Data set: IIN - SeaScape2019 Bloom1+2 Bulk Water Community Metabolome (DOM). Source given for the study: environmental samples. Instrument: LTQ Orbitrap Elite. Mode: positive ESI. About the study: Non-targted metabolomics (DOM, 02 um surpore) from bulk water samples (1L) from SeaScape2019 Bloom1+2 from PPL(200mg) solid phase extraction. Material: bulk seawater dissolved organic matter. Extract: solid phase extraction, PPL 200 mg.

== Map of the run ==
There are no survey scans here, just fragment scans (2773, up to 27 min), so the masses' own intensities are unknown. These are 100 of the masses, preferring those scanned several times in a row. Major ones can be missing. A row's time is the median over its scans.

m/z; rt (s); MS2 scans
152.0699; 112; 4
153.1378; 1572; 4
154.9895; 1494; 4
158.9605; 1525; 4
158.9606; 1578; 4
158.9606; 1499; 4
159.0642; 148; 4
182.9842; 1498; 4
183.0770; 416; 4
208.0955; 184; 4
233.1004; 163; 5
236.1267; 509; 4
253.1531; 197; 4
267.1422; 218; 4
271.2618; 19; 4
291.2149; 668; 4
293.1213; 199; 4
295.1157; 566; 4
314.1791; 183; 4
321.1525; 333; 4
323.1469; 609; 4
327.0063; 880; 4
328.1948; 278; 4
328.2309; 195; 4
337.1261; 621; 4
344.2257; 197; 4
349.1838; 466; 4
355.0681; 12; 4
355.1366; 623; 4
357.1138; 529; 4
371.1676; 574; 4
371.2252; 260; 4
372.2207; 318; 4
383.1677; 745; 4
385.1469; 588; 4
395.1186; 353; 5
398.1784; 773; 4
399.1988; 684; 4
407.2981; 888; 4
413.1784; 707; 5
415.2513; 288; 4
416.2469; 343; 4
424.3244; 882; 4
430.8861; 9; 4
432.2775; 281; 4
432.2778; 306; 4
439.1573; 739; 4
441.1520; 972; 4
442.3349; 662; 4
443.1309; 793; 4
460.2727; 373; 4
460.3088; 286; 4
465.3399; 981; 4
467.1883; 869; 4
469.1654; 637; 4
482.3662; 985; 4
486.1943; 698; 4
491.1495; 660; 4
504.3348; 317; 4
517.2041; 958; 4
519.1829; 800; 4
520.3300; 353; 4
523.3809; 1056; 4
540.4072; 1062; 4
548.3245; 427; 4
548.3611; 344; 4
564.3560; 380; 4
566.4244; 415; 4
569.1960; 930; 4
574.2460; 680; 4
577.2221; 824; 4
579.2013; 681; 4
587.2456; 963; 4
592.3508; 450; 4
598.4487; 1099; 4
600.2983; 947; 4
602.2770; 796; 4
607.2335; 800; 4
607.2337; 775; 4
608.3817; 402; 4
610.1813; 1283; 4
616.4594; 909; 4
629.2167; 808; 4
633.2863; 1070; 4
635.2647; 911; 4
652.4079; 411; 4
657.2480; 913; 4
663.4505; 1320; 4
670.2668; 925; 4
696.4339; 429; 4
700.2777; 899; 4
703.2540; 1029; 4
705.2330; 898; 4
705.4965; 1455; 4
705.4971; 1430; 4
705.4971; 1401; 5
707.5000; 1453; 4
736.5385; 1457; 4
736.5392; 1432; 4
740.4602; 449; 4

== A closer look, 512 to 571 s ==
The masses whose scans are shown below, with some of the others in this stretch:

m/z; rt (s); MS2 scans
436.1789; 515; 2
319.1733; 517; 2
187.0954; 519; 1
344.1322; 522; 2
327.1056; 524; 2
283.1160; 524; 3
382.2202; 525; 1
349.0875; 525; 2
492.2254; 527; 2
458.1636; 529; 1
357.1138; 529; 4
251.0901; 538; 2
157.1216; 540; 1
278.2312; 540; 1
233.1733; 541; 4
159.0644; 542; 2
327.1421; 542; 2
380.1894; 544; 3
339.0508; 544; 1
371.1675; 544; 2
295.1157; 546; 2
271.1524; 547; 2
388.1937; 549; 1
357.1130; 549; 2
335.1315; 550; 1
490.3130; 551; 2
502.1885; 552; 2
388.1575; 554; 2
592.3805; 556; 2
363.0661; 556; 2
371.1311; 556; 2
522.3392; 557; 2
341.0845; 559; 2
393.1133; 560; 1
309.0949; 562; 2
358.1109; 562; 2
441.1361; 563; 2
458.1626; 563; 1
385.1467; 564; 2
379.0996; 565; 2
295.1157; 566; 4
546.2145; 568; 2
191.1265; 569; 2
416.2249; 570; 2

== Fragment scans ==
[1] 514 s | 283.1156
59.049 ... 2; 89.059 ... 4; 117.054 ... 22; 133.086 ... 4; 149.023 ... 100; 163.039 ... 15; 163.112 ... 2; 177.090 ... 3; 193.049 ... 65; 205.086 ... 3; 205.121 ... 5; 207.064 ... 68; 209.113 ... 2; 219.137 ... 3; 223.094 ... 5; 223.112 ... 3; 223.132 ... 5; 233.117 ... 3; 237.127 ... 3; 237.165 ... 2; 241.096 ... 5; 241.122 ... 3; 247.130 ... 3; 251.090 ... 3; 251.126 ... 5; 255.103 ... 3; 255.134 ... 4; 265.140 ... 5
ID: Likely formula C14H18O6 ([M+H]+, ion C14H19O6+). Estimated probability 0.95. Class: Benzene and substituted derivatives.
Ranked candidates for C14H18O6 [M+H]+:
Bis(2-methoxyethyl) phthalate, COCCOC(=O)c1ccccc1C(=O)OCCOC, p=0.29
bis(2-hydroxypropyl) benzene-1,2-dicarboxylate, CC(O)COC(=O)c1ccccc1C(=O)OCC(C)O, p=0.20
bis(3-hydroxypropyl) benzene-1,2-dicarboxylate, O=C(OCCCO)c1ccccc1C(=O)OCCCO, p=0.10
none of these, p=0.41
Peak assignments:
m/z 117.054 C5H9O3+
m/z 149.023 C8H5O3+
m/z 163.039 C9H7O3+
m/z 193.049 C10H9O4+ (loss of C4H10O2)
m/z 205.121 C13H17O2+ (loss of CH2O4)
m/z 207.064 C11H11O4+ (loss of C3H8O2)

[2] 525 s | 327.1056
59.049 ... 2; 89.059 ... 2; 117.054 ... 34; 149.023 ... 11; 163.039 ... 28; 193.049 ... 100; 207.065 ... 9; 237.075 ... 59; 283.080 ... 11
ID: Likely formula C15H18O8 ([M+H]+, ion C15H19O8+). Estimated probability 0.87. Class: Benzene and substituted derivatives.
Peak assignments:
m/z 117.054 C5H9O3+
m/z 149.023 C8H5O3+
m/z 163.039 C9H7O3+
m/z 193.049 C10H9O4+
m/z 207.065 C11H11O4+
m/z 237.075 C12H13O5+ (loss of C3H6O3)
m/z 283.080 C13H15O7+ (loss of C2H4O)

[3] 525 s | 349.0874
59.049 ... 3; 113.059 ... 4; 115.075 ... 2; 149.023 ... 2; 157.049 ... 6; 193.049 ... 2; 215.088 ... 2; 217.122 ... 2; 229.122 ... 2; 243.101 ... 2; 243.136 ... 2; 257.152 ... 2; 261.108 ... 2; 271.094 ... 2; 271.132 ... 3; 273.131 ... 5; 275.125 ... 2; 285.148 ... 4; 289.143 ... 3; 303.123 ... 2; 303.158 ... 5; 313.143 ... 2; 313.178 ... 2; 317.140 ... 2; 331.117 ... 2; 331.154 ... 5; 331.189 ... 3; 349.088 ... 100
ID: Comes out with scan 2, and the two masses fit one molecule, C15H18O8, as [M+H]+ there and [M+Na]+ here. That would make the ion C15H18NaO8+.

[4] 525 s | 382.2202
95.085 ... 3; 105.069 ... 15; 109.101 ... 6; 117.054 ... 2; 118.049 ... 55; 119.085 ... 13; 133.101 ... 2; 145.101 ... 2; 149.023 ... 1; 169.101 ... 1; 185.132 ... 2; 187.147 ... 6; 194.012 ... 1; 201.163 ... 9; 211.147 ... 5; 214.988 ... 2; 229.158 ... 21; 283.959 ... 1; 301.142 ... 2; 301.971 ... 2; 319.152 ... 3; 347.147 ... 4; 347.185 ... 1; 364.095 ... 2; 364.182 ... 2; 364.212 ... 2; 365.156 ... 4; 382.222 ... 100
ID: Tentative composition C20H32NO6+. Estimated probability 0.71.
Peak assignments:
m/z 95.085 C7H11+
m/z 105.069 C8H9+
m/z 109.101 C8H13+
m/z 118.049 C4H8NO3+
m/z 119.085 C9H11+
m/z 187.147 C14H19+
m/z 201.163 C15H21+
m/z 229.158 C16H21O+
m/z 319.152 C18H23O5+
m/z 382.222 precursor

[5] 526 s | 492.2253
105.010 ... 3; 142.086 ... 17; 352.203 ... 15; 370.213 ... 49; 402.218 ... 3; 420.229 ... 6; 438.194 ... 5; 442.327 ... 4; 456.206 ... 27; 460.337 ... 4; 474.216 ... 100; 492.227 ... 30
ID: Tentative formulas, best first: C24H40Cl2NO5+ 0.09. Neutral losses: H2O to 474.216, 2 H2O to 456.206. Small ions: 142.086 C7H12NO2+.

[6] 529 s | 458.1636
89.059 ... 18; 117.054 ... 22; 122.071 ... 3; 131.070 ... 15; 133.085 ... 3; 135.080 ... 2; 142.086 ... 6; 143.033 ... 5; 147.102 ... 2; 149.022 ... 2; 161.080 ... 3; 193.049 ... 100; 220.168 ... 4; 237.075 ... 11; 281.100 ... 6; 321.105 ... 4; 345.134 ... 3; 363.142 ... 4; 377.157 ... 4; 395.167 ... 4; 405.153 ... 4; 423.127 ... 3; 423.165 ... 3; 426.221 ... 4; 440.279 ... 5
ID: Likely formula C20H24O11 ([M+NH4]+, ion C20H28NO11+). Estimated probability 0.85.
Peak assignments:
m/z 89.059 C4H9O2+
m/z 117.054 C5H9O3+
m/z 131.070 C6H11O3+
m/z 143.033 C6H7O4+
m/z 193.049 C10H9O4+
m/z 220.168 C14H22NO+
m/z 237.075 C12H13O5+
m/z 281.100 C14H17O6+
m/z 363.142 C19H23O7+ (loss of CH5NO4)

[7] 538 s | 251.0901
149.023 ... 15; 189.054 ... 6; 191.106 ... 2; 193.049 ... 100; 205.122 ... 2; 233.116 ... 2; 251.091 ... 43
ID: Composition C13H15O5+; not identified further. Estimated probability 0.99. Class: Benzene and substituted derivatives.
Peak assignments:
m/z 149.023 C8H5O3+
m/z 189.054 C11H9O3+ (loss of C2H6O2)
m/z 193.049 C10H9O4+ (loss of C3H6O)
m/z 251.091 precursor

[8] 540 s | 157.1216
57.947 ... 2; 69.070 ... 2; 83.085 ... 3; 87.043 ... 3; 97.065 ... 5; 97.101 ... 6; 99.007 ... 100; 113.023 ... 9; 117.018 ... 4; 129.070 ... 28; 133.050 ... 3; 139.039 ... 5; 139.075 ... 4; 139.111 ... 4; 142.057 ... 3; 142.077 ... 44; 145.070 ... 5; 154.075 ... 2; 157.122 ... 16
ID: Likely formula C9H16O2 ([M+H]+, ion C9H17O2+).

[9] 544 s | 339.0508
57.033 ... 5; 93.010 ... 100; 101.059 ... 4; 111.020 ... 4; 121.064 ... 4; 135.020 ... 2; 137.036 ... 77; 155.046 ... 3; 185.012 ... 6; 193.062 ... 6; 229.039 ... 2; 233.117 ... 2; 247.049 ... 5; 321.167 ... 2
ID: Likely formula C11H21Cl3O5 ([M+H]+, ion C11H22Cl3O5+). Estimated probability 0.94. Class: Glycerolipids.
Ranked candidates for C11H21Cl3O5 [M+H]+:
OC(CCl)COCCOCC(CCl)OCC(O)CCl, p=0.10
OC(CCl)COCCOC(CCl)COCC(O)CCl (in silico), p=0.03
none of these, p=0.87
Peak assignments:
m/z 57.033 C3H5O+
m/z 93.010 C3H6ClO+
m/z 101.059 C5H9O2+
m/z 111.020 C3H8ClO2+
m/z 121.064 C8H9O+
m/z 137.036 C5H10ClO2+
m/z 185.012 C6H11Cl2O2+
m/z 193.062 C8H14ClO3+
m/z 247.049 C8H17Cl2O4+ (loss of C3H5ClO)

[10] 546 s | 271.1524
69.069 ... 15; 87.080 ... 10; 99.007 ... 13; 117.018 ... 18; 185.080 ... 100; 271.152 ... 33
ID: Tentative composition C14H23O5+. Estimated probability 0.57.
Peak assignments:
m/z 69.069 C5H9+
m/z 87.080 C5H11O+
m/z 99.007 C4H3O3+
m/z 117.018 C4H5O4+
m/z 185.080 C9H13O4+ (loss of C5H10O)
m/z 271.152 precursor

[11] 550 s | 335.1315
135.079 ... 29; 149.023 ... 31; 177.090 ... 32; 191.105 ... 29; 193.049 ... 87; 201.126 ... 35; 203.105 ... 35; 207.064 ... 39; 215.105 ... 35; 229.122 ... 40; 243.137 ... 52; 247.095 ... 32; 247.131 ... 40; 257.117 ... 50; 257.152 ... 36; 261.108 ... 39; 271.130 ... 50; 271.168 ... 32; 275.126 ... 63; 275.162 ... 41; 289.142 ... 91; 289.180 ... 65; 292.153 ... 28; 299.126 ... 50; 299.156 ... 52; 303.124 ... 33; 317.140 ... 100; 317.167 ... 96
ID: Likely calcium adduct ion: CaC15H25N3OS+. Estimated probability 0.57.

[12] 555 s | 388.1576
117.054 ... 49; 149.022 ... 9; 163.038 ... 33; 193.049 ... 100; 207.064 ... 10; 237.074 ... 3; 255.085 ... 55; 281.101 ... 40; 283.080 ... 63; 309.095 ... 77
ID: Likely formula C17H22O9 ([M+NH4]+, ion C17H26NO9+). Estimated probability 0.98. Class: Benzene and substituted derivatives.
Peak assignments:
m/z 117.054 C5H9O3+
m/z 149.022 C8H5O3+
m/z 163.038 C9H7O3+
m/z 193.049 C10H9O4+
m/z 207.064 C11H11O4+
m/z 255.085 C12H15O6+
m/z 281.101 C14H17O6+
m/z 283.080 C13H15O7+
m/z 309.095 C15H17O7+

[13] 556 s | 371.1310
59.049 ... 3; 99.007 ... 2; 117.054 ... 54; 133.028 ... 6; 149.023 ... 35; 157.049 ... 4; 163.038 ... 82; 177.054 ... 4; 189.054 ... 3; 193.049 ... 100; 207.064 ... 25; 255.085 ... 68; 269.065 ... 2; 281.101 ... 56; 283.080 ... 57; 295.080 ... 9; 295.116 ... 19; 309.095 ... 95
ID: Elutes with scan 12, and the two masses fit one molecule, C17H22O9, as [M+NH4]+ there and [M+H]+ here. That would make the ion C17H23O9+.
Peak assignments:
m/z 117.054 C5H9O3+
m/z 133.028 C8H5O2+
m/z 149.023 C8H5O3+
m/z 163.038 C9H7O3+
m/z 177.054 C10H9O3+
m/z 193.049 C10H9O4+
m/z 207.064 C11H11O4+
m/z 255.085 C12H15O6+
m/z 281.101 C14H17O6+ (loss of C3H6O3)
m/z 283.080 C13H15O7+ (loss of C4H8O2)
m/z 295.080 C14H15O7+ (loss of C3H8O2)
m/z 295.116 C15H19O6+ (loss of C2H4O3)
m/z 309.095 C15H17O7+ (loss of C2H6O2)

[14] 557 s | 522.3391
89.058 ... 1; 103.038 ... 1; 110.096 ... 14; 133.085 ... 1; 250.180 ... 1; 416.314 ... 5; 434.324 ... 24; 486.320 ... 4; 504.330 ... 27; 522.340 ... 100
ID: Tentative composition C29H48NO7+. Estimated probability 0.70.
Peak assignments:
m/z 103.038 C4H7O3+
m/z 110.096 C7H12N+
m/z 416.314 C26H42NO3+
m/z 434.324 C26H44NO4+ (loss of C3H4O3)
m/z 486.320 C29H44NO5+ (loss of 2 H2O)
m/z 504.330 C29H46NO6+ (loss of H2O)
m/z 522.340 precursor

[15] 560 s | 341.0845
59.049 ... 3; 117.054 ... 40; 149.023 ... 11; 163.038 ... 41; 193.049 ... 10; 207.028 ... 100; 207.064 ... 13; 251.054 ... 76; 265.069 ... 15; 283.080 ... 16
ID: Composition C15H17O9+; not identified further. Estimated probability 0.94.
Peak assignments:
m/z 117.054 C5H9O3+
m/z 149.023 C8H5O3+
m/z 163.038 C9H7O3+
m/z 193.049 C10H9O4+
m/z 207.028 C10H7O5+
m/z 207.064 C11H11O4+
m/z 251.054 C12H11O6+ (loss of C3H6O3)
m/z 265.069 C13H13O6+ (loss of C2H4O3)
m/z 283.080 C13H15O7+ (loss of C2H2O2)

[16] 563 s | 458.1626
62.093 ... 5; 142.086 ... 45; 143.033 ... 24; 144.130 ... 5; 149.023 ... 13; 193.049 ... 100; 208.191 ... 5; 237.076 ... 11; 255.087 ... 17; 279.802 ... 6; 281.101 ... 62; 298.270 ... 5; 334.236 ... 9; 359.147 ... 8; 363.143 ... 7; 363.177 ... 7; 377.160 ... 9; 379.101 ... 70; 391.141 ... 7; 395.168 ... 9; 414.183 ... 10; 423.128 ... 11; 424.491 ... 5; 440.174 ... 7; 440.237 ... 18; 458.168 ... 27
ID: Composition C20H28NO11+; not identified further. Estimated probability 0.99.
Peak assignments:
m/z 143.033 C6H7O4+
m/z 149.023 C8H5O3+
m/z 193.049 C10H9O4+
m/z 281.101 C14H17O6+
m/z 363.143 C19H23O7+ (loss of CH5NO4)
m/z 379.101 C18H19O9+
m/z 423.128 C20H23O10+ (loss of H2O + NH3)
m/z 458.168 precursor

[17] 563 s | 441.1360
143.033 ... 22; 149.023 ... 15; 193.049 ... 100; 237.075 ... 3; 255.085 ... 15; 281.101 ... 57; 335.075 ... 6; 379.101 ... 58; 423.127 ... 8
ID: Composition C20H25O11+; not identified further. Estimated probability 0.97.
Peak assignments:
m/z 143.033 C6H7O4+
m/z 149.023 C8H5O3+
m/z 193.049 C10H9O4+
m/z 255.085 C12H15O6+
m/z 281.101 C14H17O6+
m/z 335.075 C16H15O8+
m/z 379.101 C18H19O9+ (loss of C2H6O2)
m/z 423.127 C20H23O10+ (loss of H2O)

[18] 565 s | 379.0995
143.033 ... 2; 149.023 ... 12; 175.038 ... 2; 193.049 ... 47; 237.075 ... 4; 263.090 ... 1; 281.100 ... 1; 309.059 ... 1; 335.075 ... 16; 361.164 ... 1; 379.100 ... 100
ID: Tentative composition C18H19O9+. Estimated probability 0.76.
Peak assignments:
m/z 143.033 C6H7O4+
m/z 149.023 C8H5O3+
m/z 175.038 C10H7O3+
m/z 193.049 C10H9O4+
m/z 237.075 C12H13O5+
m/z 335.075 C16H15O8+ (loss of C2H4O)
m/z 379.100 precursor

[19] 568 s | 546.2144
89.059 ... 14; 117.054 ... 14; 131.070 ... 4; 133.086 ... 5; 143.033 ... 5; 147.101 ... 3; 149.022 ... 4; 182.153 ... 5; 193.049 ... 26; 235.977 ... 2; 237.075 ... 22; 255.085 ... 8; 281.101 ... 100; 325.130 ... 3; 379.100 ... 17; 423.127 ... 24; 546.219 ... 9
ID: Likely formula C24H32O13 ([M+NH4]+, ion C24H36NO13+). Estimated probability 0.93.
Peak assignments:
m/z 89.059 C4H9O2+
m/z 117.054 C5H9O3+
m/z 131.070 C6H11O3+
m/z 133.086 C6H13O3+
m/z 143.033 C6H7O4+
m/z 182.153 C11H20NO+
m/z 193.049 C10H9O4+
m/z 237.075 C12H13O5+
m/z 255.085 C12H15O6+
m/z 281.101 C14H17O6+
m/z 546.219 precursor

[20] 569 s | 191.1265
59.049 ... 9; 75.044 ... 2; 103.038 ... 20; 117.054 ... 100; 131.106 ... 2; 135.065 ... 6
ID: Likely formula C9H18O4 ([M+H]+, ion C9H19O4+). Estimated probability 0.95.
Peak assignments:
m/z 59.049 C3H7O+
m/z 103.038 C4H7O3+ (loss of C5H12O)
m/z 117.054 C5H9O3+ (loss of C4H10O)
m/z 135.065 C5H11O4+ (loss of C4H8)

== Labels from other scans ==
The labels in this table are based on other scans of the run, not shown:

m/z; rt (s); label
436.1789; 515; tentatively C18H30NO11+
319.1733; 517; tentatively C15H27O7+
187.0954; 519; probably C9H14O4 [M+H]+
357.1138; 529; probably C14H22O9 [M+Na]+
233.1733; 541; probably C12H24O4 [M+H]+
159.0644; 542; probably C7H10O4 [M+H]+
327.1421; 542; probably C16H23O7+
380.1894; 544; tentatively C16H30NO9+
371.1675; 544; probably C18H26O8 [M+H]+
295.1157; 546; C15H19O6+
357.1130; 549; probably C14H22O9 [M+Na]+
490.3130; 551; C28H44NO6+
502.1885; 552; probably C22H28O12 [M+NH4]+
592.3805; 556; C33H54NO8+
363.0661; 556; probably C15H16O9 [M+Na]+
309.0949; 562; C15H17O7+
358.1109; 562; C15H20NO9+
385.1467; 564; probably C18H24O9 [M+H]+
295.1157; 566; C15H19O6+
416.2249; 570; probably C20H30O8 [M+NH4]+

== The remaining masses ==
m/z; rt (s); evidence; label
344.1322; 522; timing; probably [M+NH4]+ of the molecule that gives 327.1056 (C15H18O8)
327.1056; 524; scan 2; probably C15H18O8 [M+H]+
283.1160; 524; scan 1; probably C14H18O6 [M+H]+
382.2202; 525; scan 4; tentatively C20H32NO6+
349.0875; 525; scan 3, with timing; probably [M+Na]+ of the molecule that gives 327.1056 (C15H18O8)
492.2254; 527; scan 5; no label
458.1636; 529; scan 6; probably C20H24O11 [M+NH4]+
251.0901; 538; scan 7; C13H15O5+
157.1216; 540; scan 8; probably C9H16O2 [M+H]+
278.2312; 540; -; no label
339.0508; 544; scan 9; probably C11H21Cl3O5 [M+H]+
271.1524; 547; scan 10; tentatively C14H23O5+
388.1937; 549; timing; probably [M+NH4]+ of the molecule that gives 371.1675 (C18H26O8)
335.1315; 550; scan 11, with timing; probably [M+H]+ of the molecule that gives 357.1130 (C14H22O9)
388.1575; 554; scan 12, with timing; probably [M+NH4]+ of the molecule that gives 371.1311 (C17H22O9)
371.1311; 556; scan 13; probably C17H22O9 [M+H]+
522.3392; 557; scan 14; tentatively C29H48NO7+
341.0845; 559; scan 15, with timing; probably [M+H]+ of the molecule that gives 363.0661 (C15H16O9)
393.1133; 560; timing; probably [M+Na]+ of the molecule that gives 371.1311 (C17H22O9)
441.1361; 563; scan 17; C20H25O11+
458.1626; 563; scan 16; C20H28NO11+
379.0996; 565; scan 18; tentatively C18H19O9+
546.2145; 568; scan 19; probably C24H32O13 [M+NH4]+
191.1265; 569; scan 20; probably C9H18O4 [M+H]+

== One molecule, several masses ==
- At 524 s, 3 masses probably come from one molecule, C15H18O8: 327.1056 [M+H]+, 349.0875 [M+Na]+ and 344.1322 [M+NH4]+.
- At 544 s, 2 masses probably come from one molecule, C18H26O8: 371.1675 [M+H]+ and 388.1937 [M+NH4]+.
- At 549 s, 2 masses probably come from one molecule, C14H22O9: 357.1130 [M+Na]+ and 335.1315 [M+H]+.
- At 556 s, 2 masses probably come from one molecule, C15H16O9: 363.0661 [M+Na]+ and 341.0845 [M+H]+.
- At 556 s, 3 masses probably come from one molecule, C17H22O9: 371.1311 [M+H]+, 393.1133 [M+Na]+ and 388.1575 [M+NH4]+.